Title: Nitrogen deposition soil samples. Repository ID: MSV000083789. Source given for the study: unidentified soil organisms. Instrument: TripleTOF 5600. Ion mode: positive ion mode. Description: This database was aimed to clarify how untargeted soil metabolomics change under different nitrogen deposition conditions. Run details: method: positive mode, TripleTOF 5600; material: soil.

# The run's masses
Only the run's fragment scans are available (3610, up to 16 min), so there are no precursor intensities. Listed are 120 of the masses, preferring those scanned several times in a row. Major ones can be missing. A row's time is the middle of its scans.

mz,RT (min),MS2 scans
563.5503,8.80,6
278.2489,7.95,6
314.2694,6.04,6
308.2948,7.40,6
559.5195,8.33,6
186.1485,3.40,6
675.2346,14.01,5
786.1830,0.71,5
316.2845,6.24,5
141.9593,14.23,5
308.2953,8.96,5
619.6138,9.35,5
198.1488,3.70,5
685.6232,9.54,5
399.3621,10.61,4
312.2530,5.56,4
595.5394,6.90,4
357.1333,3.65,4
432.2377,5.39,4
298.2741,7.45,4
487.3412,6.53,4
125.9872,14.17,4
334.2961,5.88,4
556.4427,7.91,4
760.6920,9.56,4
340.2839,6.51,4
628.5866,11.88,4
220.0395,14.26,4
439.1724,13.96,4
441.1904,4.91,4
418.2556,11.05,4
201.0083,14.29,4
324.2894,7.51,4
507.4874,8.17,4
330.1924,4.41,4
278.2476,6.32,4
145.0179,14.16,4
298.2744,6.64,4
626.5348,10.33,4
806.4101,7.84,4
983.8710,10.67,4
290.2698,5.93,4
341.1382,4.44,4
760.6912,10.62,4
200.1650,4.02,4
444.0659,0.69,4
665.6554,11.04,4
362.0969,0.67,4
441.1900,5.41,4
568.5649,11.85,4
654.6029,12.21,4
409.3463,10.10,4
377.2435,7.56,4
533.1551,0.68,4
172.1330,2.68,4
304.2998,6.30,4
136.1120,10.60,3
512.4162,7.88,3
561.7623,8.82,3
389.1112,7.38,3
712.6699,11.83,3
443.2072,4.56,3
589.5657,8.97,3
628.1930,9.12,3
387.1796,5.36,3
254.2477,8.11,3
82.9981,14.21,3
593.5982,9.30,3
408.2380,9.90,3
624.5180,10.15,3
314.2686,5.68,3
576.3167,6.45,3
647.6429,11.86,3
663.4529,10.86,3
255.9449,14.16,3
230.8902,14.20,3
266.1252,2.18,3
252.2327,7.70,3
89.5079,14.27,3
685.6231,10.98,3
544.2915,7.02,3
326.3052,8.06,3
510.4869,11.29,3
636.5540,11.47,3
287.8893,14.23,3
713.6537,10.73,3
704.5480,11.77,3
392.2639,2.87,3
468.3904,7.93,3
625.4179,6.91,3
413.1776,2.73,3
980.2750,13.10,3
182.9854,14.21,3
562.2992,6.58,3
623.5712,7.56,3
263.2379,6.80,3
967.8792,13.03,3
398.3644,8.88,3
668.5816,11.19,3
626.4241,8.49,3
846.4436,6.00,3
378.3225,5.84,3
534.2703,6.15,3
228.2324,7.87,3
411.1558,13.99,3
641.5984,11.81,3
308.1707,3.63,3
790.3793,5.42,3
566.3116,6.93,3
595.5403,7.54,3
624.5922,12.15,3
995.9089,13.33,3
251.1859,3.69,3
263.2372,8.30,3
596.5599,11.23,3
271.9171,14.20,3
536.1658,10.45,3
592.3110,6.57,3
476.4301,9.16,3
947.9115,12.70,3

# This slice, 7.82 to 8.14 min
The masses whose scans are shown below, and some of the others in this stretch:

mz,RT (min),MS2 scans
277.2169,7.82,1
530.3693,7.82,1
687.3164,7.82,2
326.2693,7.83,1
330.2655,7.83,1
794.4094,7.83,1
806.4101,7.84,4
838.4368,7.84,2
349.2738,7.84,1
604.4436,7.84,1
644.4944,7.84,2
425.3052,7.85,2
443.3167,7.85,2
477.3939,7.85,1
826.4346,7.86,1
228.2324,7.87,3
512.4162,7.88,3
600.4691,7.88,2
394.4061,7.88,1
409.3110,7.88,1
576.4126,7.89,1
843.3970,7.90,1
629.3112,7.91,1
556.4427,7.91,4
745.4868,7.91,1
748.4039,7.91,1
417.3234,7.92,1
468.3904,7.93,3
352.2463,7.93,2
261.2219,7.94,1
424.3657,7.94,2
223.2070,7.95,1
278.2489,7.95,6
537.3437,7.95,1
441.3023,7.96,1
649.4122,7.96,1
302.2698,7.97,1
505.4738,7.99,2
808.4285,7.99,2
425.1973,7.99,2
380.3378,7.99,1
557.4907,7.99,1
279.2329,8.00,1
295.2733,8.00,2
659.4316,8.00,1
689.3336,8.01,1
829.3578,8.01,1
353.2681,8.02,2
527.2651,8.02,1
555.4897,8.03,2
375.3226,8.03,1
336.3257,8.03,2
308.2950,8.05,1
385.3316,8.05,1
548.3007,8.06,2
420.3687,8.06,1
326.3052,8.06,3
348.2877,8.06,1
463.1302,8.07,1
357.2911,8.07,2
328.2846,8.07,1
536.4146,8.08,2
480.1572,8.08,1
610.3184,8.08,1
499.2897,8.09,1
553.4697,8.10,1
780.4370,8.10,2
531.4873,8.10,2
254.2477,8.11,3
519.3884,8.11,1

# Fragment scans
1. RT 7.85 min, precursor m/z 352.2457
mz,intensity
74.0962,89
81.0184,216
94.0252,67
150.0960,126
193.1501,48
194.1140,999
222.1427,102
Ion C18H35NNaO4+, likely [M+Na]+ of C18H35NO4; structure open. This scan alone may not settle the call. Estimated probability 0.72.
Chance of each structure for C18H35NO4 [M+Na]+: CCCCCCCCC1OOC(CCCCCCCC(N)=O)O1 (in silico) (0.14); other (0.86)
Assigned peaks: m/z 194.1140 C9H17NNaO2+; m/z 94.0252 C3H5NNaO+; m/z 74.0962 C4H12N+

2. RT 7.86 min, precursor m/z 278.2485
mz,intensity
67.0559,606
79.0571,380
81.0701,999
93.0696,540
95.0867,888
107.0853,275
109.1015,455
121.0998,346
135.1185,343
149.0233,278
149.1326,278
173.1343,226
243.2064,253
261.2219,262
Precursor loses NH3 to 261.2219. Low-mass fragments fit 149.1326 C11H17+, 109.1015 C8H13+, 95.0867 C7H11+, 81.0701 C6H9+. No formula scored well. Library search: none.

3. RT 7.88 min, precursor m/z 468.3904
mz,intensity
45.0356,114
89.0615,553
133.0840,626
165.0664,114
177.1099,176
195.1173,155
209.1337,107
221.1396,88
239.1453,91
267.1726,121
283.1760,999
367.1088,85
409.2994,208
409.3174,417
Tentative composition C24H54NO7+.

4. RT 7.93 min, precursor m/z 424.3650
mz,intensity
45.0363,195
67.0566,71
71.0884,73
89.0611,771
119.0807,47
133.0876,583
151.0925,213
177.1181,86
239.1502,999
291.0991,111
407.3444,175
The ion is C22H50NO6+. Estimated probability 0.93. Likely class: Organooxygen compounds. This scan alone may not settle the call.
Assigned peaks: m/z 239.1502 C10H23O6+

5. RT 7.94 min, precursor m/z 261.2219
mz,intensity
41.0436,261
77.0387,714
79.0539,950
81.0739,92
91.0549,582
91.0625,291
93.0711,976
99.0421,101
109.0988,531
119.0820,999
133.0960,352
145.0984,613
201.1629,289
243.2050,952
The ion is C18H29O+.

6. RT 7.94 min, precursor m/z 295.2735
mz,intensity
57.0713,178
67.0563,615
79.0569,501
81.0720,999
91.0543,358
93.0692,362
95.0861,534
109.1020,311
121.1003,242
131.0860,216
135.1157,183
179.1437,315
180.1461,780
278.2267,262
The ion is C18H35N2O+. Another ion of the same compound would help confirm this. Much of the strong signal is not assigned to this ion.

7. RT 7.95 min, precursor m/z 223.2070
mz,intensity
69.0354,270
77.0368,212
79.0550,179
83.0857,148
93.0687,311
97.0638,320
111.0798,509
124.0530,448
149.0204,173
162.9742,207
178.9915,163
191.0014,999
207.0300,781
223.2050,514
Ion C15H27O+, likely [M+H]+ of C15H26O; structure open. Much of the strong signal is not assigned to this ion.

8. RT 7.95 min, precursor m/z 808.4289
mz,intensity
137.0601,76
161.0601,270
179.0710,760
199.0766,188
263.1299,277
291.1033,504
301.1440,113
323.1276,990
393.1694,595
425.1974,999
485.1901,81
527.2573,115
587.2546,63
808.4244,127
Tentative composition C45H62NO12+. Estimated probability 0.80.
Assigned peaks: m/z 808.4244 C45H62NO12+ (precursor); m/z 425.1974 C25H29O6+; m/z 393.1694 C24H25O5+; m/z 323.1276 C20H19O4+; m/z 301.1440 C18H21O4+; m/z 291.1033 C19H15O3+; m/z 199.0766 C13H11O2+; m/z 179.0710 C10H11O3+; m/z 161.0601 C10H9O2+; m/z 137.0601 C8H9O2+

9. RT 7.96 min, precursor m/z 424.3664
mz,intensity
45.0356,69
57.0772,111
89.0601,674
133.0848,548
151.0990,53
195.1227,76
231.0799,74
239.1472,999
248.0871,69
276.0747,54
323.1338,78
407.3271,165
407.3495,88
Likely Laureth-5, CCCCCCCCCCCCOCCOCCOCCOCCOCCO or a close isomer (C22H46O6, [M+NH4]+). Estimated probability 0.74. Likely class: Organooxygen compounds.
Chance of each structure for C22H46O6 [M+NH4]+: Laureth-5, CCCCCCCCCCCCOCCOCCOCCOCCOCCO (0.47); CCCCCCCCCCC(C)OCCOCCOCCOCCOCCO (0.17); CCCCCCCCCC(CC)OCCOCCOCCOCCOCCO (0.09); CCCCCCCC(CCCC)OCCOCCOCCOCCOCCO (0.04); other (0.23)
Assigned peaks: m/z 239.1472 C10H23O6+; m/z 195.1227 C8H19O5+

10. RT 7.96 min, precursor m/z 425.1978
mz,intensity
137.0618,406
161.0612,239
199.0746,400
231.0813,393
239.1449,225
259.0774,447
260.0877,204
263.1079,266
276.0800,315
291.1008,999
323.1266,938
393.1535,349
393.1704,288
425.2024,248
Ion C25H29O6+, likely [M+H]+ of C25H28O6; structure open. Estimated probability 0.71. Likely class: 2-arylbenzofuran flavonoids.
Chance of each structure for C25H30O7 [M+H-H2O]+: COc1cc(C2Oc3c(OC)cc(C=CCO)cc3C2COC(=O)CC(C)C)ccc1O (in silico) (0.11); other (0.89)
Assigned peaks: m/z 393.1704 C24H25O5+ (CH4O lost); m/z 323.1266 C20H19O4+; m/z 291.1008 C19H15O3+; m/z 263.1079 C18H15O2+; m/z 239.1449 C17H19O+; m/z 231.0813 C17H11O+; m/z 199.0746 C13H11O2+

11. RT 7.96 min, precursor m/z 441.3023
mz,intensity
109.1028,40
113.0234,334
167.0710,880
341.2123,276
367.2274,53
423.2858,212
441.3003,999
Tentatively C=C1CCC2C3(C)CC(C=C(C)C)OC3CCC2(C)C1Cc1c(OC)oc(C)c(C)c1=O or a related isomer (C28H40O4, [M+H]+). Estimated probability 0.51.
Chance of each structure: C=C1CCC2C3(C)CC(C=C(C)C)OC3CCC2(C)C1Cc1c(OC)oc(C)c(C)c1=O as [M+H]+ (0.34); C=C1CCC2C(C)(CC(O)C=C(C)C)C(O)CCC2(C)C1Cc1c(OC)oc(C)c(C)c1=O as [M+H-H2O]+ (0.12); C=C1CCC2C3(C)CC(C=C(C)C)OC3CCC2(C)C1Cc1c(OC)c(C)c(C)oc1=O as [M+H]+ (0.06); C=C(C)CC1CC2C(CCC3(C)C(Cc4c(OC)oc(C)c(C)c4=O)C(=C)CCC23C)O1 as [M+H]+ (0.04); other (0.44)
Assigned peaks: m/z 441.3003 C28H41O4+ (precursor); m/z 423.2858 C28H39O3+ (H2O lost); m/z 367.2274 C24H31O3+ (C4H10O lost); m/z 341.2123 C22H29O3+; m/z 167.0710 C9H11O3+; m/z 113.0234 C5H5O3+

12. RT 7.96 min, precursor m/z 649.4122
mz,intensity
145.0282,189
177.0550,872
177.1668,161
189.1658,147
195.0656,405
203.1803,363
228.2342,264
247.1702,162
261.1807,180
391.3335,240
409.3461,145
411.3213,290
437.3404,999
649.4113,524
Ion C40H57O7+, likely [M+H]+ of C40H56O7; structure open. Estimated probability 0.92. Likely class: Prenol lipids.
Assigned peaks: m/z 649.4113 C40H57O7+ (precursor); m/z 437.3404 C30H45O2+; m/z 409.3461 C29H45O+; m/z 391.3335 C29H43+; m/z 247.1702 C16H23O2+; m/z 203.1803 C15H23+; m/z 195.0656 C10H11O4+; m/z 177.0550 C10H9O3+; m/z 145.0282 C9H5O2+

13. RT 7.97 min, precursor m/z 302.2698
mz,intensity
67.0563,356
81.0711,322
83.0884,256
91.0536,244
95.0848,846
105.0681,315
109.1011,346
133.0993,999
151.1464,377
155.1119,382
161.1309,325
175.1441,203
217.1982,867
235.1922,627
Tentative composition C17H36NO3+. This scan alone may not settle the call. Much of the strong signal is not assigned to this ion.

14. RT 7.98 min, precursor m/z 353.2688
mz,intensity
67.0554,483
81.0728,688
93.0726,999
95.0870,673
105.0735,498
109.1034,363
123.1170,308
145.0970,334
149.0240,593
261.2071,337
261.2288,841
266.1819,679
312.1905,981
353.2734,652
Low-mass fragments fit 123.1170 C9H15+, 95.0870 C7H11+, 67.0554 C5H7+. No formula scored well. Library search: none.

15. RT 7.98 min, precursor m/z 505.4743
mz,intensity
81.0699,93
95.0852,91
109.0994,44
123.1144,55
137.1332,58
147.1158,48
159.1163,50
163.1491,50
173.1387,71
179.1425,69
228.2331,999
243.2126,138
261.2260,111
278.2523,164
Tentative composition C32H61N2O2+. Estimated probability 0.68.
Chance of each structure for C32H57NO2 [M+NH4]+: CCC=CCC=CCC=CCCCCCCCC(=O)NC(=O)CCCCCCCCCCCCC (in silico) (0.20); other (0.80)
Assigned peaks: m/z 243.2126 C18H27+; m/z 228.2331 C14H30NO+; m/z 179.1425 C12H19O+; m/z 163.1491 C12H19+; m/z 159.1163 C12H15+; m/z 147.1158 C11H15+; m/z 137.1332 C10H17+; m/z 95.0852 C7H11+; m/z 81.0699 C6H9+

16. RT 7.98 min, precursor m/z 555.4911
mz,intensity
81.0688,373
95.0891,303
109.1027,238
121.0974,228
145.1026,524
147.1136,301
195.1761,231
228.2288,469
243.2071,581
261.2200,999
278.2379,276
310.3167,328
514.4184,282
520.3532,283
Tentative composition C36H63N2O2+. This scan alone may not settle the call. Estimated probability 0.87.
Assigned peaks: m/z 261.2200 C18H29O+; m/z 243.2071 C13H27N2O2+; m/z 195.1761 C13H23O+; m/z 147.1136 C6H15N2O2+; m/z 145.1026 C11H13+; m/z 121.0974 C4H13N2O2+; m/z 81.0688 C6H9+

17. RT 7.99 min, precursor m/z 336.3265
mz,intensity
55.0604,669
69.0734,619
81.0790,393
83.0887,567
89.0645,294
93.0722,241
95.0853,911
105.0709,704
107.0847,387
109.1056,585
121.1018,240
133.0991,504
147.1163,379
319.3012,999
The ion is C22H42NO+.

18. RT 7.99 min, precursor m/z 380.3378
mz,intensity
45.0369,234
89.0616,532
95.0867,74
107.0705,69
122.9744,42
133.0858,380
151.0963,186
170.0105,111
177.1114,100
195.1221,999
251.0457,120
Tentatively 3,6,9,12-Tetraoxatetracosan-1-ol, CCCCCCCCCCCCOCCOCCOCCOCCO or a related isomer (C20H42O5, [M+NH4]+). Estimated probability 0.67. Likely class: Organooxygen compounds.
Assigned peaks: m/z 195.1221 C8H19O5+; m/z 151.0963 C6H15O4+; m/z 107.0705 C4H11O3+; m/z 95.0867 C7H11+

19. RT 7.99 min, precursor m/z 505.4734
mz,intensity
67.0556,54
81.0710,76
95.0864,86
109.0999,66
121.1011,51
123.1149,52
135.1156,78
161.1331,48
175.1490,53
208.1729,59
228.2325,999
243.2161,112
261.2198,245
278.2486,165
Tentative composition C32H61N2O2+. Estimated probability 0.68.
Chance of each structure for C32H57NO2 [M+NH4]+: CCC=CCC=CCC=CCCCCCCCC(=O)NC(=O)CCCCCCCCCCCCC (in silico) (0.20); other (0.80)
Assigned peaks: m/z 278.2486 C18H32NO+; m/z 261.2198 C18H29O+; m/z 228.2325 C14H30NO+; m/z 175.1490 C13H19+; m/z 161.1331 C12H17+; m/z 135.1156 C10H15+; m/z 121.1011 C9H13+; m/z 109.0999 C8H13+; m/z 95.0864 C7H11+; m/z 81.0710 C6H9+; m/z 67.0556 C5H7+

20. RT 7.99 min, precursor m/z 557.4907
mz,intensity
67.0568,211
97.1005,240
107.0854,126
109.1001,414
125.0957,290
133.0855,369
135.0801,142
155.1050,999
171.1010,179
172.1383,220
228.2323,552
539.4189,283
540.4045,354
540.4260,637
Low-mass fragments fit 107.0854 C8H11+, 97.1005 C7H13+. No formula scored well. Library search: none.

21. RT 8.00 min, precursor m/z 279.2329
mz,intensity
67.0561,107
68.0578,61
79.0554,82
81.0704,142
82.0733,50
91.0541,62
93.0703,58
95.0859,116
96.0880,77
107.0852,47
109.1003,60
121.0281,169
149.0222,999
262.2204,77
Tentative composition C18H31O2+. Much of the strong signal is not assigned to this ion.

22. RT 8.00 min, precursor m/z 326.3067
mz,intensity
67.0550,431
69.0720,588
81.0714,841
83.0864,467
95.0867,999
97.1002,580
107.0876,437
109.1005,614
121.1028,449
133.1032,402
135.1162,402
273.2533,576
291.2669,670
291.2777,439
The ion is C20H40NO2+.

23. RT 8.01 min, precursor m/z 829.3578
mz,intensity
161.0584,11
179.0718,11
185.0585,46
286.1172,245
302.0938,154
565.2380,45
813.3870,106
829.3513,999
Ion C45H58KO12+, likely [M+K]+ of C45H58O12; structure open. Another ion of the same compound would help confirm this. Estimated probability 0.72.
Assigned peaks: m/z 829.3513 C45H58KO12+ (precursor); m/z 179.0718 C10H11O3+; m/z 161.0584 C10H9O2+

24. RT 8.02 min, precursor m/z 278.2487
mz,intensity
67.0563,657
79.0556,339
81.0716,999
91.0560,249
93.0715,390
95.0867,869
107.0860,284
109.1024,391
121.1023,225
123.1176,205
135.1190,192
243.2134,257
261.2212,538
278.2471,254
The ion is C18H32NO+. Estimated probability 0.98. Likely class: Fatty Acyls.
Assigned peaks: m/z 278.2471 C18H32NO+ (precursor); m/z 261.2212 C18H29O+ (NH3 lost); m/z 123.1176 C9H15+; m/z 121.1023 C9H13+; m/z 109.1024 C8H13+; m/z 107.0860 C8H11+; m/z 95.0867 C7H11+; m/z 79.0556 C6H7+

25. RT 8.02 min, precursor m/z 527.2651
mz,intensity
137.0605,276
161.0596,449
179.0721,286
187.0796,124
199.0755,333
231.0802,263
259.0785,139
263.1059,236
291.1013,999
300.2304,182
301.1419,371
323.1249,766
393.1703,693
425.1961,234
Tentatively COc1cc(C2Oc3c(OC)cc(C=CCOC(=O)CC(C)C)cc3C2COC(=O)CC(C)C)ccc1O or a related isomer (C30H38O8, [M+H]+). Estimated probability 0.52. Likely class: 2-arylbenzofuran flavonoids.
Chance of each structure for C30H38O8 [M+H]+: COc1cc(C2Oc3c(OC)cc(C=CCOC(=O)CC(C)C)cc3C2COC(=O)CC(C)C)ccc1O (0.25); other (0.75)
Assigned peaks: m/z 425.1961 C25H29O6+; m/z 393.1703 C24H25O5+; m/z 323.1249 C20H19O4+; m/z 301.1419 C18H21O4+; m/z 291.1013 C19H15O3+; m/z 263.1059 C18H15O2+; m/z 231.0802 C17H11O+; m/z 199.0755 C13H11O2+; m/z 161.0596 C10H9O2+; m/z 137.0605 C8H9O2+

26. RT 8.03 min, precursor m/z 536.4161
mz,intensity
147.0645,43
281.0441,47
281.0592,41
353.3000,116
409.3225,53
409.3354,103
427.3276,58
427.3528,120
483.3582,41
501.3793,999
Ion C28H58NO8+, likely [M+NH4]+ of C28H54O8; structure open. Estimated probability 0.91. Likely class: Glycerolipids. This scan alone may not settle the call.
Chance of each structure for C28H54O8 [M+NH4]+: O=C(CCCCCCCCCCCCCCCCCCCCC(=O)OCC(O)CO)OCC(O)CO (in silico) (0.13); O=C(CCCCCCCCCCCCCCCCCCCCC(=O)OC(CO)CO)OC(CO)CO (in silico) (0.04); CC(C)CCCCCCCCCCCCCCCC(CC(=O)OCC(O)CO)C(=O)OCC(O)CO (0.04); other (0.79)
Assigned peaks: m/z 501.3793 C28H53O7+ (H2O + NH3 lost); m/z 147.0645 C6H11O4+

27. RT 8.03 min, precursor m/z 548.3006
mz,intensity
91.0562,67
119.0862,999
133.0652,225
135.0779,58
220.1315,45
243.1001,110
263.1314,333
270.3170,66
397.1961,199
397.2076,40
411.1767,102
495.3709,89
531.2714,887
Tentative composition C33H42NO6+. Estimated probability 0.90.
Assigned peaks: m/z 531.2714 C33H39O6+ (NH3 lost); m/z 411.1767 C24H27O6+; m/z 243.1001 C15H15O3+; m/z 220.1315 C13H18NO2+; m/z 133.0652 C9H9O+; m/z 119.0862 C9H11+

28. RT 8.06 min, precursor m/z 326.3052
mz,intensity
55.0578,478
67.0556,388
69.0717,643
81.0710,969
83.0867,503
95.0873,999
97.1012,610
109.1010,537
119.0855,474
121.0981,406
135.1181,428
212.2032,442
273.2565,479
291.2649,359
The ion is C20H40NO2+. Estimated probability 1.00.
Assigned peaks: m/z 273.2565 C20H33+ (2 H2O + NH3 lost); m/z 135.1181 C10H15+; m/z 119.0855 C9H11+; m/z 109.1010 C8H13+; m/z 97.1012 C7H13+; m/z 83.0867 C6H11+; m/z 81.0710 C6H9+; m/z 67.0556 C5H7+

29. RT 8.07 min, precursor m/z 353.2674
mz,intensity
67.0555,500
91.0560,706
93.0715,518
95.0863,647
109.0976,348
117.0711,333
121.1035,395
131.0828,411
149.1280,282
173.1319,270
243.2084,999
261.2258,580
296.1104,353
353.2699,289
The ion is C21H37O4+. Much of the strong signal is not assigned to this ion.

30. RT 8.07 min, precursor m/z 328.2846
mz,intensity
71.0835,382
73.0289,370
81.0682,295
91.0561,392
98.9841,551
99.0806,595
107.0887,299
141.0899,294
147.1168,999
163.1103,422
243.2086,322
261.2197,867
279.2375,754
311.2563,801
The ion is C19H38NO3+. Estimated probability 0.93.
Assigned peaks: m/z 311.2563 C19H35O3+ (NH3 lost); m/z 261.2197 C18H29O+; m/z 243.2086 C18H27+; m/z 163.1103 C11H15O+; m/z 147.1168 C11H15+; m/z 141.0899 C8H13O2+; m/z 99.0806 C6H11O+; m/z 73.0289 C3H5O2+

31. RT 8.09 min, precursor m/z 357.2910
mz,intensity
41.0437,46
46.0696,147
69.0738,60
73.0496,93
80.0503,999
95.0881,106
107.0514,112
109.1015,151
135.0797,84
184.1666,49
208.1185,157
Low-mass fragments fit 109.1015 C8H13+, 80.0503 C5H6N+. Tentative formulas, best first: C23H37N2O+ 0.28. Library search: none.

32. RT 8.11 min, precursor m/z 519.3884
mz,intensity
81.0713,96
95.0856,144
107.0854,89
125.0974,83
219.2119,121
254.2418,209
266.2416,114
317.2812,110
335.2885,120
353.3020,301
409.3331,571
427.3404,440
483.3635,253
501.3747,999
Elutes with scan 26, and the two masses fit one molecule, C28H54O8, as [M+NH4]+ there and [M+H]+ here. So this ion is probably C28H55O8+.
Chance of each structure for C28H54O8 [M+H]+: O=C(CCCCCCCCCCCCCCCCCCCCC(=O)OCC(O)CO)OCC(O)CO (in silico) (0.10); CC(C)CCCCCCCCCCCCCCCC(CC(=O)OCC(O)CO)C(=O)OCC(O)CO (0.03); other (0.87)
Assigned peaks: m/z 501.3747 C28H53O7+ (H2O lost); m/z 483.3635 C28H51O6+ (2 H2O lost); m/z 427.3404 C25H47O5+ (C3H8O3 lost); m/z 409.3331 C25H45O4+; m/z 353.3020 C22H41O3+; m/z 219.2119 C16H27+; m/z 125.0974 C8H13O+; m/z 107.0854 C8H11+; m/z 95.0856 C7H11+; m/z 81.0713 C6H9+

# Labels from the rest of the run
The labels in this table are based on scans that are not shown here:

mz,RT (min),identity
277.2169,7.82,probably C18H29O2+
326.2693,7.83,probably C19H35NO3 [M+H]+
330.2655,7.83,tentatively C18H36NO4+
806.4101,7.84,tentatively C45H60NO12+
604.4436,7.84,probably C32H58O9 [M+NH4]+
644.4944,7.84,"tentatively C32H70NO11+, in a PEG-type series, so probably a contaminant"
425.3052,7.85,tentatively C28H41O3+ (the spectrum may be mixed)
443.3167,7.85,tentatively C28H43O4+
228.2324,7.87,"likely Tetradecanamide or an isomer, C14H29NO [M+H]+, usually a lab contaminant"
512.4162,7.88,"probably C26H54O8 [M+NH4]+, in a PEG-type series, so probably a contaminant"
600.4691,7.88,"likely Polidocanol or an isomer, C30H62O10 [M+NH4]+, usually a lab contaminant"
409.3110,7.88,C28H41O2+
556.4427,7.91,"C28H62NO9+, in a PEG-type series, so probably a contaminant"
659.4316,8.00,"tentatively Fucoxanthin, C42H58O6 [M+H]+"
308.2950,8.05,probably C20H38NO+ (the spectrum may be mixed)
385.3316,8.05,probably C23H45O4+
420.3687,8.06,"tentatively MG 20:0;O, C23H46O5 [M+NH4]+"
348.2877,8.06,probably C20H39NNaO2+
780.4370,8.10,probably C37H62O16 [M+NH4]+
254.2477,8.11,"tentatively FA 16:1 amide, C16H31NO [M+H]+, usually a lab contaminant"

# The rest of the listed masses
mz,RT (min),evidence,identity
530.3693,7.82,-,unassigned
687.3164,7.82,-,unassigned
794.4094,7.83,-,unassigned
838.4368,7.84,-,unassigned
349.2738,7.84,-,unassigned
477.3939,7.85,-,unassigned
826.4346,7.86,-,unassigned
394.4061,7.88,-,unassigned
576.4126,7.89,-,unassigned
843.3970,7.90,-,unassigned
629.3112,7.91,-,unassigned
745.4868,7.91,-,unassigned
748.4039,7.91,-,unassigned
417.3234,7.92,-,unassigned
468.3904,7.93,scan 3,"tentatively C24H54NO7+, in a PEG-type series, so probably a contaminant"
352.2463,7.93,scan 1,probably C18H35NO4 [M+Na]+
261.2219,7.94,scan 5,probably C18H29O+
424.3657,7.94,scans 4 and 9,"likely Laureth-5 or an isomer, C22H46O6 [M+NH4]+, usually a lab contaminant"
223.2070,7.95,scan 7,probably C15H26O [M+H]+ (the spectrum may be mixed)
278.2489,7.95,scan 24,C18H32NO+
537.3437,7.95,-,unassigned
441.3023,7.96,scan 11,"tentatively C=C1CCC2C3(C)CC(C=C(C)C)OC3CCC2(C)C1Cc1c(OC)oc(C)c(C)c1=O or an isomer, C28H40O4 [M+H]+"
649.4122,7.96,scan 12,probably C40H56O7 [M+H]+
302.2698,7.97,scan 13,tentatively C17H36NO3+ (the spectrum may be mixed)
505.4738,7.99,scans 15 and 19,tentatively C32H61N2O2+
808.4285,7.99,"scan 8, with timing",probably [M+NH4]+ of the molecule that gives 829.3578 (C45H58O12)
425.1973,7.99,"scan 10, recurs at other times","probably C25H28O6 [M+H]+ (perhaps background, or a peak's tail)"
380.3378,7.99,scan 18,"tentatively 3,6,9,12-Tetraoxatetracosan-1-ol or an isomer, C20H42O5 [M+NH4]+, usually a lab contaminant"
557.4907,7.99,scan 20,unassigned
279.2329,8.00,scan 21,tentatively C18H31O2+ (the spectrum may be mixed)
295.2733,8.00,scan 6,probably C18H35N2O+ (the spectrum may be mixed)
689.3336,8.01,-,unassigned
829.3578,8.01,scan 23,probably C45H58O12 [M+K]+
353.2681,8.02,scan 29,probably C21H37O4+ (the spectrum may be mixed)
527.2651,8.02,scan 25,"tentatively COc1cc(C2Oc3c(OC)cc(C=CCOC(=O)CC(C)C)cc3C2COC(=O)CC(C)C)ccc1O or an isomer, C30H38O8 [M+H]+"
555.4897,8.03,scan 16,tentatively C36H63N2O2+
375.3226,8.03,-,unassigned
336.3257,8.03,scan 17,probably C22H42NO+
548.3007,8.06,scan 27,tentatively C33H42NO6+
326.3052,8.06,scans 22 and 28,probably C20H40NO2+
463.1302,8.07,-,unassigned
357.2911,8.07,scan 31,unassigned
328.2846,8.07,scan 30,C19H38NO3+
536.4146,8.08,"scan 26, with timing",probably [M+NH4]+ of the molecule that gives 519.3884 (C28H54O8)
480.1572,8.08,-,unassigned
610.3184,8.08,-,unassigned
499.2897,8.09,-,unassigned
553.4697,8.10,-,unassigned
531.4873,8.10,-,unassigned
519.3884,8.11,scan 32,probably C28H54O8 [M+H]+

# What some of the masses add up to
- At 8.01 min, 2 masses probably come from one molecule, C45H58O12: 829.3578 [M+K]+ and 808.4285 [M+NH4]+.
- At 8.11 min, 2 masses probably come from one molecule, C28H54O8: 519.3884 [M+H]+ and 536.4146 [M+NH4]+.